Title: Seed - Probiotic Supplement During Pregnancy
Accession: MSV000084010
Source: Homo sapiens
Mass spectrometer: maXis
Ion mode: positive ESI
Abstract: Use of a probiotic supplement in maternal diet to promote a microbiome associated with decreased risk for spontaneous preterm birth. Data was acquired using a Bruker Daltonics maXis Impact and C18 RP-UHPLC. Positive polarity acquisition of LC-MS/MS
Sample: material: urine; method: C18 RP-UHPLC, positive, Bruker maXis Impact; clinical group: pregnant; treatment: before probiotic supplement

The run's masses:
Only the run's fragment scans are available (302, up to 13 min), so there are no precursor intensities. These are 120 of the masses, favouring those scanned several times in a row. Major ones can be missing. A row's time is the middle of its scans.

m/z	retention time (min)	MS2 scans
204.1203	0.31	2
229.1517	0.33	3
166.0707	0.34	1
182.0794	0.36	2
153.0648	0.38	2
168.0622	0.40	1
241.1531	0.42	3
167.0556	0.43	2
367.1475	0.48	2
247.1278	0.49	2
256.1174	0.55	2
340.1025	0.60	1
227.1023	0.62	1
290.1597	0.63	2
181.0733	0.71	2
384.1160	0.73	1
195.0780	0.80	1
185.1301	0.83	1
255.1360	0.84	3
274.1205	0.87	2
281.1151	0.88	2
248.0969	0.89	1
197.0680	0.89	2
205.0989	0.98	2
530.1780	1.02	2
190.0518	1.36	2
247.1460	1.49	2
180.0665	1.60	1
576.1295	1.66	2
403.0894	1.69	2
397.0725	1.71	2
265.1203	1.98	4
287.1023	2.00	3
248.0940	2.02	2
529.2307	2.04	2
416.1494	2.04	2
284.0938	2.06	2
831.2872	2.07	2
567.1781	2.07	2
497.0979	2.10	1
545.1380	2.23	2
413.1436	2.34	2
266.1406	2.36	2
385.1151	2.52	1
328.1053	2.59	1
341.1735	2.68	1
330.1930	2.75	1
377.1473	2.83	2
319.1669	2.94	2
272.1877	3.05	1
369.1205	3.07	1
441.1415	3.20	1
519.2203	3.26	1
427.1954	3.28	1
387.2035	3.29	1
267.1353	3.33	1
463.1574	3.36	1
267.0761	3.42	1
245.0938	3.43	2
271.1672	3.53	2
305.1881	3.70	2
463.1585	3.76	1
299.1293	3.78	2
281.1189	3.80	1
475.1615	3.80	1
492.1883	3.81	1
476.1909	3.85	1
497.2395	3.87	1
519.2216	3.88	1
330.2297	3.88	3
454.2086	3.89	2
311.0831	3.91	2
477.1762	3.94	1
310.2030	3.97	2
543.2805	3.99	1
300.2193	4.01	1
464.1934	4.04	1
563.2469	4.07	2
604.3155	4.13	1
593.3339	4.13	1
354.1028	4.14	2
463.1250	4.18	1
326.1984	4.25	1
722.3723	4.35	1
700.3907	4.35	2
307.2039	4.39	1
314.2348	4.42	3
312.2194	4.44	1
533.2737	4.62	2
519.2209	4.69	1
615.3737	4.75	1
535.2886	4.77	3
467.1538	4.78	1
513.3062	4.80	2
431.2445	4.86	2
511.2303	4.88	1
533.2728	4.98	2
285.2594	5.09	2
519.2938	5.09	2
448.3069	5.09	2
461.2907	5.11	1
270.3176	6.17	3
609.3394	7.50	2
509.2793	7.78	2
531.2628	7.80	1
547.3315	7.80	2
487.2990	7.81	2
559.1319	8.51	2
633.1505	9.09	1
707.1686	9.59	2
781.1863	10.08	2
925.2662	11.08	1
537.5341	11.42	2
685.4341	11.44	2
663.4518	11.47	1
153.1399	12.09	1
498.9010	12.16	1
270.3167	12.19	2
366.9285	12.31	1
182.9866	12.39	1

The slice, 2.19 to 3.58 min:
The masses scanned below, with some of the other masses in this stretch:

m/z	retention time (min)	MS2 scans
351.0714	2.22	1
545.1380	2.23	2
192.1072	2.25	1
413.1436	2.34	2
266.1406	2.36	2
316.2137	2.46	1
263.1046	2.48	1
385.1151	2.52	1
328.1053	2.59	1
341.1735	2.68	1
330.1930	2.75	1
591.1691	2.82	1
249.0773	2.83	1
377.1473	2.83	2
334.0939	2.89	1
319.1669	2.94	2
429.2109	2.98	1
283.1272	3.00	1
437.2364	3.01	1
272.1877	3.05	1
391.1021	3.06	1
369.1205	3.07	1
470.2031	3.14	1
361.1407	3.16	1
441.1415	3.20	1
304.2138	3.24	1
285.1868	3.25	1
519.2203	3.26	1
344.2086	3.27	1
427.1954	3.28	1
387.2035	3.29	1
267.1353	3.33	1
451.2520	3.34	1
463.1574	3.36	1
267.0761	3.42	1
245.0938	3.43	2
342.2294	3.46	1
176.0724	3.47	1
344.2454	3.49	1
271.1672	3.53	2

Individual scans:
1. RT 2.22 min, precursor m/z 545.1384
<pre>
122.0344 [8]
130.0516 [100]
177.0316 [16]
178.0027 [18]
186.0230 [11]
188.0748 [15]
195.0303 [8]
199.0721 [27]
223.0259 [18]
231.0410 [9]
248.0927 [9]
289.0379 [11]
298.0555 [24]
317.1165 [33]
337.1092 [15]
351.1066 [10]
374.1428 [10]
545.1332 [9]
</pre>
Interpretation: Likely formula C21H28N4O9S2 ([M+H]+, ion C21H29N4O9S2+). (p = 0.94). Class: Carboxylic acids and derivatives.
Possible structures for C21H28N4O9S2 [M+H]+ (probability): NC(CSSCC(NC(=O)CCC(NC(=O)Cc1ccccc1)C(=O)O)C(=O)NCC(=O)O)C(=O)O (in silico): 20%; none of these: 80%
Peaks: 122.0344 C5H4N3O+; 130.0516 C5H8NO3+; 177.0316 C8H5N2O3+; 186.0230 C7H8NO3S+; 188.0748 C8H14NO2S+; 199.0721 C8H11N2O4+

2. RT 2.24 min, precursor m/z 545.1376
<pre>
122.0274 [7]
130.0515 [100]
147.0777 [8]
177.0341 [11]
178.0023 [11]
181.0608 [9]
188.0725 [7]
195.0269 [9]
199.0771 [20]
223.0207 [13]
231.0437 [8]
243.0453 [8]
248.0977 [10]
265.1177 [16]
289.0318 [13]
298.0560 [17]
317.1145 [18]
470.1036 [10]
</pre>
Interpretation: Likely formula C21H28N4O9S2 ([M+H]+, ion C21H29N4O9S2+). (p = 0.96). Class: Carboxylic acids and derivatives.
Possible structures for C21H28N4O9S2 [M+H]+ (probability): NC(CSSCC(NC(=O)CCC(NC(=O)Cc1ccccc1)C(=O)O)C(=O)NCC(=O)O)C(=O)O (in silico): 20%; none of these: 80%
Peaks: 122.0274 C3H8NO2S+; 130.0515 C5H8NO3+; 147.0777 C5H11N2O3+; 188.0725 C11H10NO2+; 248.0977 C10H18NO4S+

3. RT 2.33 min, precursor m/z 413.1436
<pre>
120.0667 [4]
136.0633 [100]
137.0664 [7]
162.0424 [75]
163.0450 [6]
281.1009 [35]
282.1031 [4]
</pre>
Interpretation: Level 2: N6-Threonylcarbamoyladenosine | C15H20N6O8 | [M+H]+ | CC(O)C(NC(=O)Nc1ncnc2c1ncn2C1OC(CO)C(O)C1O)C(=O)O. Compound class: Purine nucleosides.
Peaks: 120.0667 C4H10NO3+; 136.0633 C5H6N5+ protonated adenine; 281.1009 C10H13N6O4+

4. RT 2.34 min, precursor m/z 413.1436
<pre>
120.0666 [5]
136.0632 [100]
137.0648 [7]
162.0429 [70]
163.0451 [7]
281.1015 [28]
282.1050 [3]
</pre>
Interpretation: Level 2: N6-Threonylcarbamoyladenosine | C15H20N6O8 | [M+H]+ | CC(O)C(NC(=O)Nc1ncnc2c1ncn2C1OC(CO)C(O)C1O)C(=O)O. Compound class: Purine nucleosides.
Peaks: 120.0666 C4H10NO3+; 136.0632 C5H6N5+ protonated adenine; 162.0429 C6H4N5O+; 281.1015 C10H13N6O4+

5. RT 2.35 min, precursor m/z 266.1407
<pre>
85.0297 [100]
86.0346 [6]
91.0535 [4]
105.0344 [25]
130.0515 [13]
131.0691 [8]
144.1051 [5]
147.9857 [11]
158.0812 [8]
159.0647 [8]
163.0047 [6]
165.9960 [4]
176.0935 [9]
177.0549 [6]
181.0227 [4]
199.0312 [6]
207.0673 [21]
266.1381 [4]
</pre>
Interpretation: Ion formula C14H20NO4+; adduct and structure open. (p = 1.00). Class: Benzene and substituted derivatives.
Peaks: 85.0297 C4H5O2+; 91.0535 C7H7+; 105.0344 C7H5O+; 130.0515 C5H8NO3+; 158.0812 C7H12NO3+; 176.0935 C7H14NO4+ loss of C7H6; 177.0549 C10H9O3+ loss of C4H11NO; 207.0673 C11H11O4+ loss of C3H9N; 266.1381 C14H20NO4+ (precursor)

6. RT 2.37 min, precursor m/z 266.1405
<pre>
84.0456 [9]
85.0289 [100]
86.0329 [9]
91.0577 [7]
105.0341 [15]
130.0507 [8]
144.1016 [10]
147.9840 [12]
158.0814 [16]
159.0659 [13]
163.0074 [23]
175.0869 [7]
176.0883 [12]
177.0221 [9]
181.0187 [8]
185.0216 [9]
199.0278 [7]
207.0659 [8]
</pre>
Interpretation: Ion formula C14H20NO4+; adduct and structure open. (p = 0.99).
Peaks: 84.0456 C4H6NO+; 85.0289 C4H5O2+; 105.0341 C7H5O+; 130.0507 C5H8NO3+; 144.1016 C7H14NO2+; 158.0814 C7H12NO3+; 159.0659 C7H11O4+; 207.0659 C11H11O4+ loss of C3H9N

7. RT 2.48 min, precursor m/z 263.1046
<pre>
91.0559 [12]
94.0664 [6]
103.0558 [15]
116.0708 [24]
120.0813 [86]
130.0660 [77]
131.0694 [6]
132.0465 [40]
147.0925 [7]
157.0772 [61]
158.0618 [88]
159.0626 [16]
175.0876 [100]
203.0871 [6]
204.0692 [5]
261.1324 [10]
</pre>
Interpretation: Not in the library, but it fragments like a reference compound (CC(=O)NC(Cc1c[nH]c2ccccc(=O)c12)C(=O)O) offset by -12.0000 = -C. 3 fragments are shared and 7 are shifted. So [M+H]+ of C13H14N2O4. The formula is firmer than the structure.
Peaks: 103.0558 C8H7+; 120.0813 C8H10N+; 130.0660 C9H8N+; 147.0925 C9H11N2+; 157.0772 C10H9N2+; 158.0618 C10H8NO+; 175.0876 C10H11N2O+ loss of C3H4O3; 204.0692 C11H10NO3+ loss of C2H5NO

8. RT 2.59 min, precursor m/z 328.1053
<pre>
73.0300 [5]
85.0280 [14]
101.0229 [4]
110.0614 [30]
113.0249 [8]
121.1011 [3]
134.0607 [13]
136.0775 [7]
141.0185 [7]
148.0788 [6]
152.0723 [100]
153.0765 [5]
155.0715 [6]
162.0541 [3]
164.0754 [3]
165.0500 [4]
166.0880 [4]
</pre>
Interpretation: C14H17NO8, [M+H]+: Acetaminophen glucuronide or an isomer (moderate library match). CC(=O)Nc1ccc(OC2OC(C(=O)O)C(O)C(O)C2O)cc1. Compound class: Organic oxygen compounds > Organooxygen compounds.
Peaks: 73.0300 C3H5O2+; 85.0280 C4H5O2+; 101.0229 C4H5O3+; 110.0614 C6H8NO+; 113.0249 C5H5O3+; 141.0185 C6H5O4+; 152.0723 C8H10NO2+

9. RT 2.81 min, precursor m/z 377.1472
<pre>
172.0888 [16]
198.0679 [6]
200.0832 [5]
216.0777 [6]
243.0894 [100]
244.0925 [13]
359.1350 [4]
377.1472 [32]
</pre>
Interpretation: Riboflavin, C17H20N4O6, [M+H]+, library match (level 2). SMILES Cc1cc2nc3c(=O)[nH]c(=O)nc-3n(CC(O)C(O)C(O)CO)c2cc1C. (Pteridines and derivatives).
Peaks: 172.0888 C10H10N3+; 198.0679 C11H8N3O+; 200.0832 C11H10N3O+; 359.1350 C17H19N4O5+ loss of H2O; 377.1472 C17H21N4O6+ (precursor)

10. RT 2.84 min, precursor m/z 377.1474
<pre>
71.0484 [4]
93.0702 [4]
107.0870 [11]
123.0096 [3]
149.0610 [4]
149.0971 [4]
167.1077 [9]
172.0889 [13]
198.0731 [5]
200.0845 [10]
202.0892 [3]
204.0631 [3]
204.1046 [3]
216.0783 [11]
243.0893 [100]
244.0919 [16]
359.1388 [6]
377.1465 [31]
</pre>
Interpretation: Formula C17H20N4O6, ion [M+H]+. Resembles Riboflavin (Cc1cc2nc3c(=O)[nH]c(=O)nc-3n(CC(O)C(O)C(O)CO)c2cc1C) but not peak for peak; possibly an isomer. Belongs to Organoheterocyclic compounds > Pteridines and derivatives.
Peaks: 172.0889 C10H10N3+; 200.0845 C11H10N3O+; 216.0783 C11H10N3O2+; 359.1388 C17H19N4O5+ loss of H2O; 377.1465 C17H21N4O6+ (precursor)

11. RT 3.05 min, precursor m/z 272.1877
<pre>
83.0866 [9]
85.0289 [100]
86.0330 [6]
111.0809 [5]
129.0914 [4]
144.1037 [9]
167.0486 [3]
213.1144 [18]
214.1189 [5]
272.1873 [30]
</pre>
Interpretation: acylcarnitine; CAR 7:1; C14H25NO4; [M+H]+.
Peaks: 83.0866 C6H11+; 85.0289 C4H5O2+; 111.0809 C7H11O+; 129.0914 C7H13O2+; 144.1037 C7H14NO2+; 213.1144 C11H17O4+ loss of C3H9N; 272.1873 C14H26NO4+ (precursor)

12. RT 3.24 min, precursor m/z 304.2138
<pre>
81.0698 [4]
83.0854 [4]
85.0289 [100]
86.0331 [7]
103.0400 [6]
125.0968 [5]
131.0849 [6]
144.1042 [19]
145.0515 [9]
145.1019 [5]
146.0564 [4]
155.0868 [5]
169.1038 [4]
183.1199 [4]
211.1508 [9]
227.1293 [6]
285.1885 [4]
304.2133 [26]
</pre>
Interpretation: Fragments are those of a acylcarnitine. Mass fits CAR 8:0;O, C15H29NO5, as [M+H]+.
Peaks: 83.0854 C6H11+; 85.0289 C4H5O2+; 103.0400 C4H7O3+; 125.0968 C8H13O+; 131.0849 C10H11+; 144.1042 C7H14NO2+; 145.0515 C6H9O4+; 145.1019 C11H13+; 155.0868 C12H11+; 227.1293 C12H19O4+; 304.2133 C15H30NO5+ (precursor)

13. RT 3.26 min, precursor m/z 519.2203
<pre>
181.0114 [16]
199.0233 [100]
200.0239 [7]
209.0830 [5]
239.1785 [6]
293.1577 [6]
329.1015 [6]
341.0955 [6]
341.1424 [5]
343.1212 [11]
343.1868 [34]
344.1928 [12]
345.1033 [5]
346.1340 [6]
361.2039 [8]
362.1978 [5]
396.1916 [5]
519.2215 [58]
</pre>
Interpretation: Tentative formulas, best first: C22H35N2O12+, score 0.11. Mass differences fit C6H8O6 to 343.1868.

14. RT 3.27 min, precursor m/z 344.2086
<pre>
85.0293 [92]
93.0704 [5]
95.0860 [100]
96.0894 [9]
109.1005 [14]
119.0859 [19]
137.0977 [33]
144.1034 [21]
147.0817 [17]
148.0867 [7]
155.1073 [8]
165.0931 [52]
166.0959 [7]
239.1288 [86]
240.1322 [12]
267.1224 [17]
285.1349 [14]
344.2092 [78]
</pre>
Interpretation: CAR 10:2;O2, C17H29NO6, [M+H]+; acylcarnitine by its class-specific fragments.
Peaks: 85.0293 C4H5O2+; 93.0704 C7H9+; 95.0860 C7H11+; 109.1005 C8H13+; 119.0859 C9H11+; 137.0977 C9H13O+; 144.1034 C7H14NO2+; 147.0817 C10H11O+; 155.1073 C9H15O2+; 165.0931 C10H13O2+; 239.1288 C13H19O4+; 267.1224 C14H19O5+; 285.1349 C14H21O6+ loss of C3H9N; 344.2092 C17H30NO6+ (precursor)

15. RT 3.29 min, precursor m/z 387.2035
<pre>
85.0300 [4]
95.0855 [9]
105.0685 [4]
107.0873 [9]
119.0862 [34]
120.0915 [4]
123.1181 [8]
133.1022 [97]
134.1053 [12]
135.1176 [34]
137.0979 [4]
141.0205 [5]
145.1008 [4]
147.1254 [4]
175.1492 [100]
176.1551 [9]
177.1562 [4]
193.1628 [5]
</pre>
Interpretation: Likely formula C19H30O8 ([M+H]+, ion C19H31O8+). (p = 0.82).
Peaks: 85.0300 C4H5O2+; 95.0855 C7H11+; 107.0873 C8H11+; 119.0862 C9H11+; 123.1181 C9H15+; 133.1022 C10H13+; 135.1176 C10H15+; 141.0205 C6H5O4+; 145.1008 C11H13+; 175.1492 C13H19+

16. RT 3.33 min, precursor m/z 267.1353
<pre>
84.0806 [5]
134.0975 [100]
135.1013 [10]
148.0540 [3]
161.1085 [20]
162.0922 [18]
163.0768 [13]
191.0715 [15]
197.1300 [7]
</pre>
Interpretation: Likely formula C13H18N2O4 ([M+H]+, ion C13H19N2O4+). (p = 0.83). Class: Carboxylic acids and derivatives. This scan alone may not settle the call.
Possible structures for C13H18N2O4 [M+H]+ (probability): CC(=O)NC(CCCCn1cccc1C=O)C(=O)O (in silico): 16%; none of these: 84%
Peaks: 84.0806 C5H10N+; 134.0975 C9H12N+; 161.1085 C10H13N2+; 162.0922 C10H12NO+; 163.0768 C10H11O2+; 191.0715 C11H11O3+ loss of C2H8N2O; 197.1300 C10H17N2O2+ loss of C3H2O2

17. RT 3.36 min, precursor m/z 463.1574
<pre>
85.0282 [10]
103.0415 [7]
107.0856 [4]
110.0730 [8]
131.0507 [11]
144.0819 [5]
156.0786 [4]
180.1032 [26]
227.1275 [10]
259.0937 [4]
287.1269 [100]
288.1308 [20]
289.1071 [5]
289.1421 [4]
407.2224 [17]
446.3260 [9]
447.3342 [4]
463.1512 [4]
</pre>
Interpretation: Tentative composition C21H28NaO10+. This scan alone may not settle the call. (p = 0.83).
Peaks: 103.0415 C4H7O3+; 131.0507 C9H7O+; 287.1269 C15H20NaO4+

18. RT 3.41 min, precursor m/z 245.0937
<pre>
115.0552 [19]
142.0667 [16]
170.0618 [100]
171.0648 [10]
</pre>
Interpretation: Likely formula C13H12N2O3 ([M+H]+, ion C13H13N2O3+). (p = 1.00). Class: Carboxylic acids and derivatives.
Peaks: 115.0552 C9H7+; 142.0667 C10H8N+; 170.0618 C11H8NO+ loss of C2H5NO2

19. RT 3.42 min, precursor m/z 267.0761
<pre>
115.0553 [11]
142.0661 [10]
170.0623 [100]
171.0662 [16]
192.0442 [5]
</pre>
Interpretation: Appears at about the same time as scan 18, and together they fit one molecule, C13H12N2O3, as [M+H]+ there and [M+Na]+ here. That would make the ion C13H12N2NaO3+.
Possible structures for C13H12N2O3 [M+Na]+ (probability): 2-[3-(1H-indol-2-yl)prop-2-enoylamino]acetic acid, O=C(O)CNC(=O)C=Cc1cc2ccccc2[nH]1: 15%; Indolyl-3-acryloylglycine, O=C(O)CNC(=O)C=Cc1c[nH]c2ccccc12: 5%; none of these: 80%
Peaks: 115.0553 C9H7+; 142.0661 C10H8N+; 170.0623 C11H8NO+ loss of C2H4NNaO2; 192.0442 C11H7NNaO+ loss of C2H5NO2

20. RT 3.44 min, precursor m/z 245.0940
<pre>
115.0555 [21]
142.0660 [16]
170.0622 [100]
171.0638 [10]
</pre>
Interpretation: Likely formula C13H12N2O3 ([M+H]+, ion C13H13N2O3+). (p = 1.00). Class: Carboxylic acids and derivatives.
Peaks: 115.0555 C9H7+; 142.0660 C10H8N+; 170.0622 C11H8NO+ loss of C2H5NO2

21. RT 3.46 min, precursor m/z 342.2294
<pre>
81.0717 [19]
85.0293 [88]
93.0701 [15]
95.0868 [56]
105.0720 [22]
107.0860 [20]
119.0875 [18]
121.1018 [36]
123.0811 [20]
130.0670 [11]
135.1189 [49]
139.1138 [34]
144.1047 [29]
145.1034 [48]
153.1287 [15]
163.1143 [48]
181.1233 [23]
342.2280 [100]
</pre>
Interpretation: CAR 11:2;O, C18H31NO5, [M+H]+; acylcarnitine by its class-specific fragments.
Peaks: 81.0717 C6H9+; 85.0293 C4H5O2+; 93.0701 C7H9+; 95.0868 C7H11+; 105.0720 C8H9+; 107.0860 C8H11+; 119.0875 C9H11+; 121.1018 C9H13+; 123.0811 C8H11O+; 130.0670 C9H8N+; 135.1189 C10H15+; 139.1138 C9H15O+; 144.1047 C7H14NO2+; 145.1034 C11H13+; 153.1287 C10H17O+; 163.1143 C11H15O+; 181.1233 C11H17O2+; 342.2280 C18H32NO5+ (precursor)

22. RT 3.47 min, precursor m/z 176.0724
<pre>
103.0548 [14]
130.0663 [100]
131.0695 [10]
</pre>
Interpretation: Likely formula C10H9NO2 ([M+H]+, ion C10H10NO2+). (p = 1.00). Class: Indoles and derivatives.
Possible structures for C10H9NO2 [M+H]+ (probability): Indole-3-acetic acid, O=C(O)Cc1c[nH]c2ccccc12: 35%; none of these: 65%
Peaks: 103.0548 C8H7+ loss of C2H3NO2; 130.0663 C9H8N+ loss of CH2O2

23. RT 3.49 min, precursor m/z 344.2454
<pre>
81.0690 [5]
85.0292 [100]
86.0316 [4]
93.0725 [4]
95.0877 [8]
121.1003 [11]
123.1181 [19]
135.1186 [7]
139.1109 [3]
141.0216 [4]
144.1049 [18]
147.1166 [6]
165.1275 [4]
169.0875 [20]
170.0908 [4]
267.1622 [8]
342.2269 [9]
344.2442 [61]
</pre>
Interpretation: acylcarnitine; CAR 11:1;O; C18H33NO5; [M+H]+.
Peaks: 81.0690 C6H9+; 85.0292 C4H5O2+; 95.0877 C7H11+; 123.1181 C9H15+; 135.1186 C10H15+; 147.1166 C11H15+; 165.1275 C11H17O+; 169.0875 C9H13O3+; 267.1622 C15H23O4+; 344.2442 C18H34NO5+ (precursor)

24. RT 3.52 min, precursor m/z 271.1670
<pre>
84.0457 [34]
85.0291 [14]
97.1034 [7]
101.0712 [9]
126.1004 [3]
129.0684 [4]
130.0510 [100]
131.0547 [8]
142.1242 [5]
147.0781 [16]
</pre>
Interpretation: Likely formula C13H22N2O4 ([M+H]+, ion C13H23N2O4+). (p = 0.93). Class: Carboxylic acids and derivatives.
Peaks: 84.0457 C4H6NO+; 85.0291 C4H5O2+; 97.1034 C7H13+; 101.0712 C4H9N2O+; 130.0510 C5H8NO3+; 142.1242 C8H16NO+; 147.0781 C5H11N2O3+

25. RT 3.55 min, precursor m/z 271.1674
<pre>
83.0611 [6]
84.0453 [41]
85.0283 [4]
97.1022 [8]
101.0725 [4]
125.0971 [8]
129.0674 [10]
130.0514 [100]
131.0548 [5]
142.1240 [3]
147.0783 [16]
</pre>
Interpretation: Likely formula C13H22N2O4 ([M+H]+, ion C13H23N2O4+). (p = 0.94). Class: Carboxylic acids and derivatives.
Peaks: 83.0611 C4H7N2+; 84.0453 C4H6NO+; 85.0283 C4H5O2+; 97.1022 C7H13+; 101.0725 C4H9N2O+; 125.0971 C8H13O+; 129.0674 C5H9N2O2+; 130.0514 C5H8NO3+; 147.0783 C5H11N2O3+

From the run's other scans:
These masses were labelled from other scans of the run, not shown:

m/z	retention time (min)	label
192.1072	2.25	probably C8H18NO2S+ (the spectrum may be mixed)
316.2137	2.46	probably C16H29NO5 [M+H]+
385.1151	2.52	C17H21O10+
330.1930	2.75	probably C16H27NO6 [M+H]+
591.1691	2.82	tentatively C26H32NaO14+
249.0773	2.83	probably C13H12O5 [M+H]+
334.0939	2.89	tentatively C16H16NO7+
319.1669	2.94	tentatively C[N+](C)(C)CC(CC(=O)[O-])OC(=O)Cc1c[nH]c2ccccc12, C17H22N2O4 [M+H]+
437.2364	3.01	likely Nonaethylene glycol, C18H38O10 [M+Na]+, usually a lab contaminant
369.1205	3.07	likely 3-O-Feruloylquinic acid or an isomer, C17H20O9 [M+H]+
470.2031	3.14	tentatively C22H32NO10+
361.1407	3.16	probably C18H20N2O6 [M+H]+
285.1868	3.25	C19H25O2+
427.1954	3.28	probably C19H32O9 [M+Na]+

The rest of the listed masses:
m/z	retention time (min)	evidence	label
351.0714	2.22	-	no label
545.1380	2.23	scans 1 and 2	probably C21H28N4O9S2 [M+H]+
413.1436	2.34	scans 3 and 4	putatively N6-Threonylcarbamoyladenosine, C15H20N6O8 [M+H]+
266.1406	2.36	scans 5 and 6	C14H20NO4+
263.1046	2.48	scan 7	probably C13H14N2O4 [M+H]+
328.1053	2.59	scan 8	tentatively Acetaminophen glucuronide or an isomer, C14H17NO8 [M+H]+
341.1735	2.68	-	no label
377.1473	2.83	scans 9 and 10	putatively Riboflavin, C17H20N4O6 [M+H]+
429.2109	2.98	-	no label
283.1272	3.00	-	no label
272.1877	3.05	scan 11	CAR 7:1, C14H25NO4 [M+H]+
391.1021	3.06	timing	probably [M+Na]+ of the molecule that gives 369.1205 (likely 3-O-Feruloylquinic acid or an isomer)
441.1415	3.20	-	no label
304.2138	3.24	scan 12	CAR 8:0;O, C15H29NO5 [M+H]+
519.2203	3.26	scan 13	no label
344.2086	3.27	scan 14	CAR 10:2;O2, C17H29NO6 [M+H]+
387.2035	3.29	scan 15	probably C19H30O8 [M+H]+
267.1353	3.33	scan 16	probably C13H18N2O4 [M+H]+
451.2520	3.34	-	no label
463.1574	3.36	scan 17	tentatively C21H28NaO10+
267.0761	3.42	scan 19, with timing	probably [M+Na]+ of the molecule that gives 245.0938 (C13H12N2O3)
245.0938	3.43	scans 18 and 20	probably C13H12N2O3 [M+H]+
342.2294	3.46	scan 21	CAR 11:2;O, C18H31NO5 [M+H]+
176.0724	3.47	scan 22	probably C10H9NO2 [M+H]+
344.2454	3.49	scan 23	CAR 11:1;O, C18H33NO5 [M+H]+
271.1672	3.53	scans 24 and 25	probably C13H22N2O4 [M+H]+

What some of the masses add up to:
- At 3.07 min, 2 masses probably come from one molecule, likely 3-O-Feruloylquinic acid or an isomer (C17H20O9): 369.1205 [M+H]+ and 391.1021 [M+Na]+.
- At 3.43 min, 2 masses probably come from one molecule, C13H12N2O3: 245.0938 [M+H]+ and 267.0761 [M+Na]+.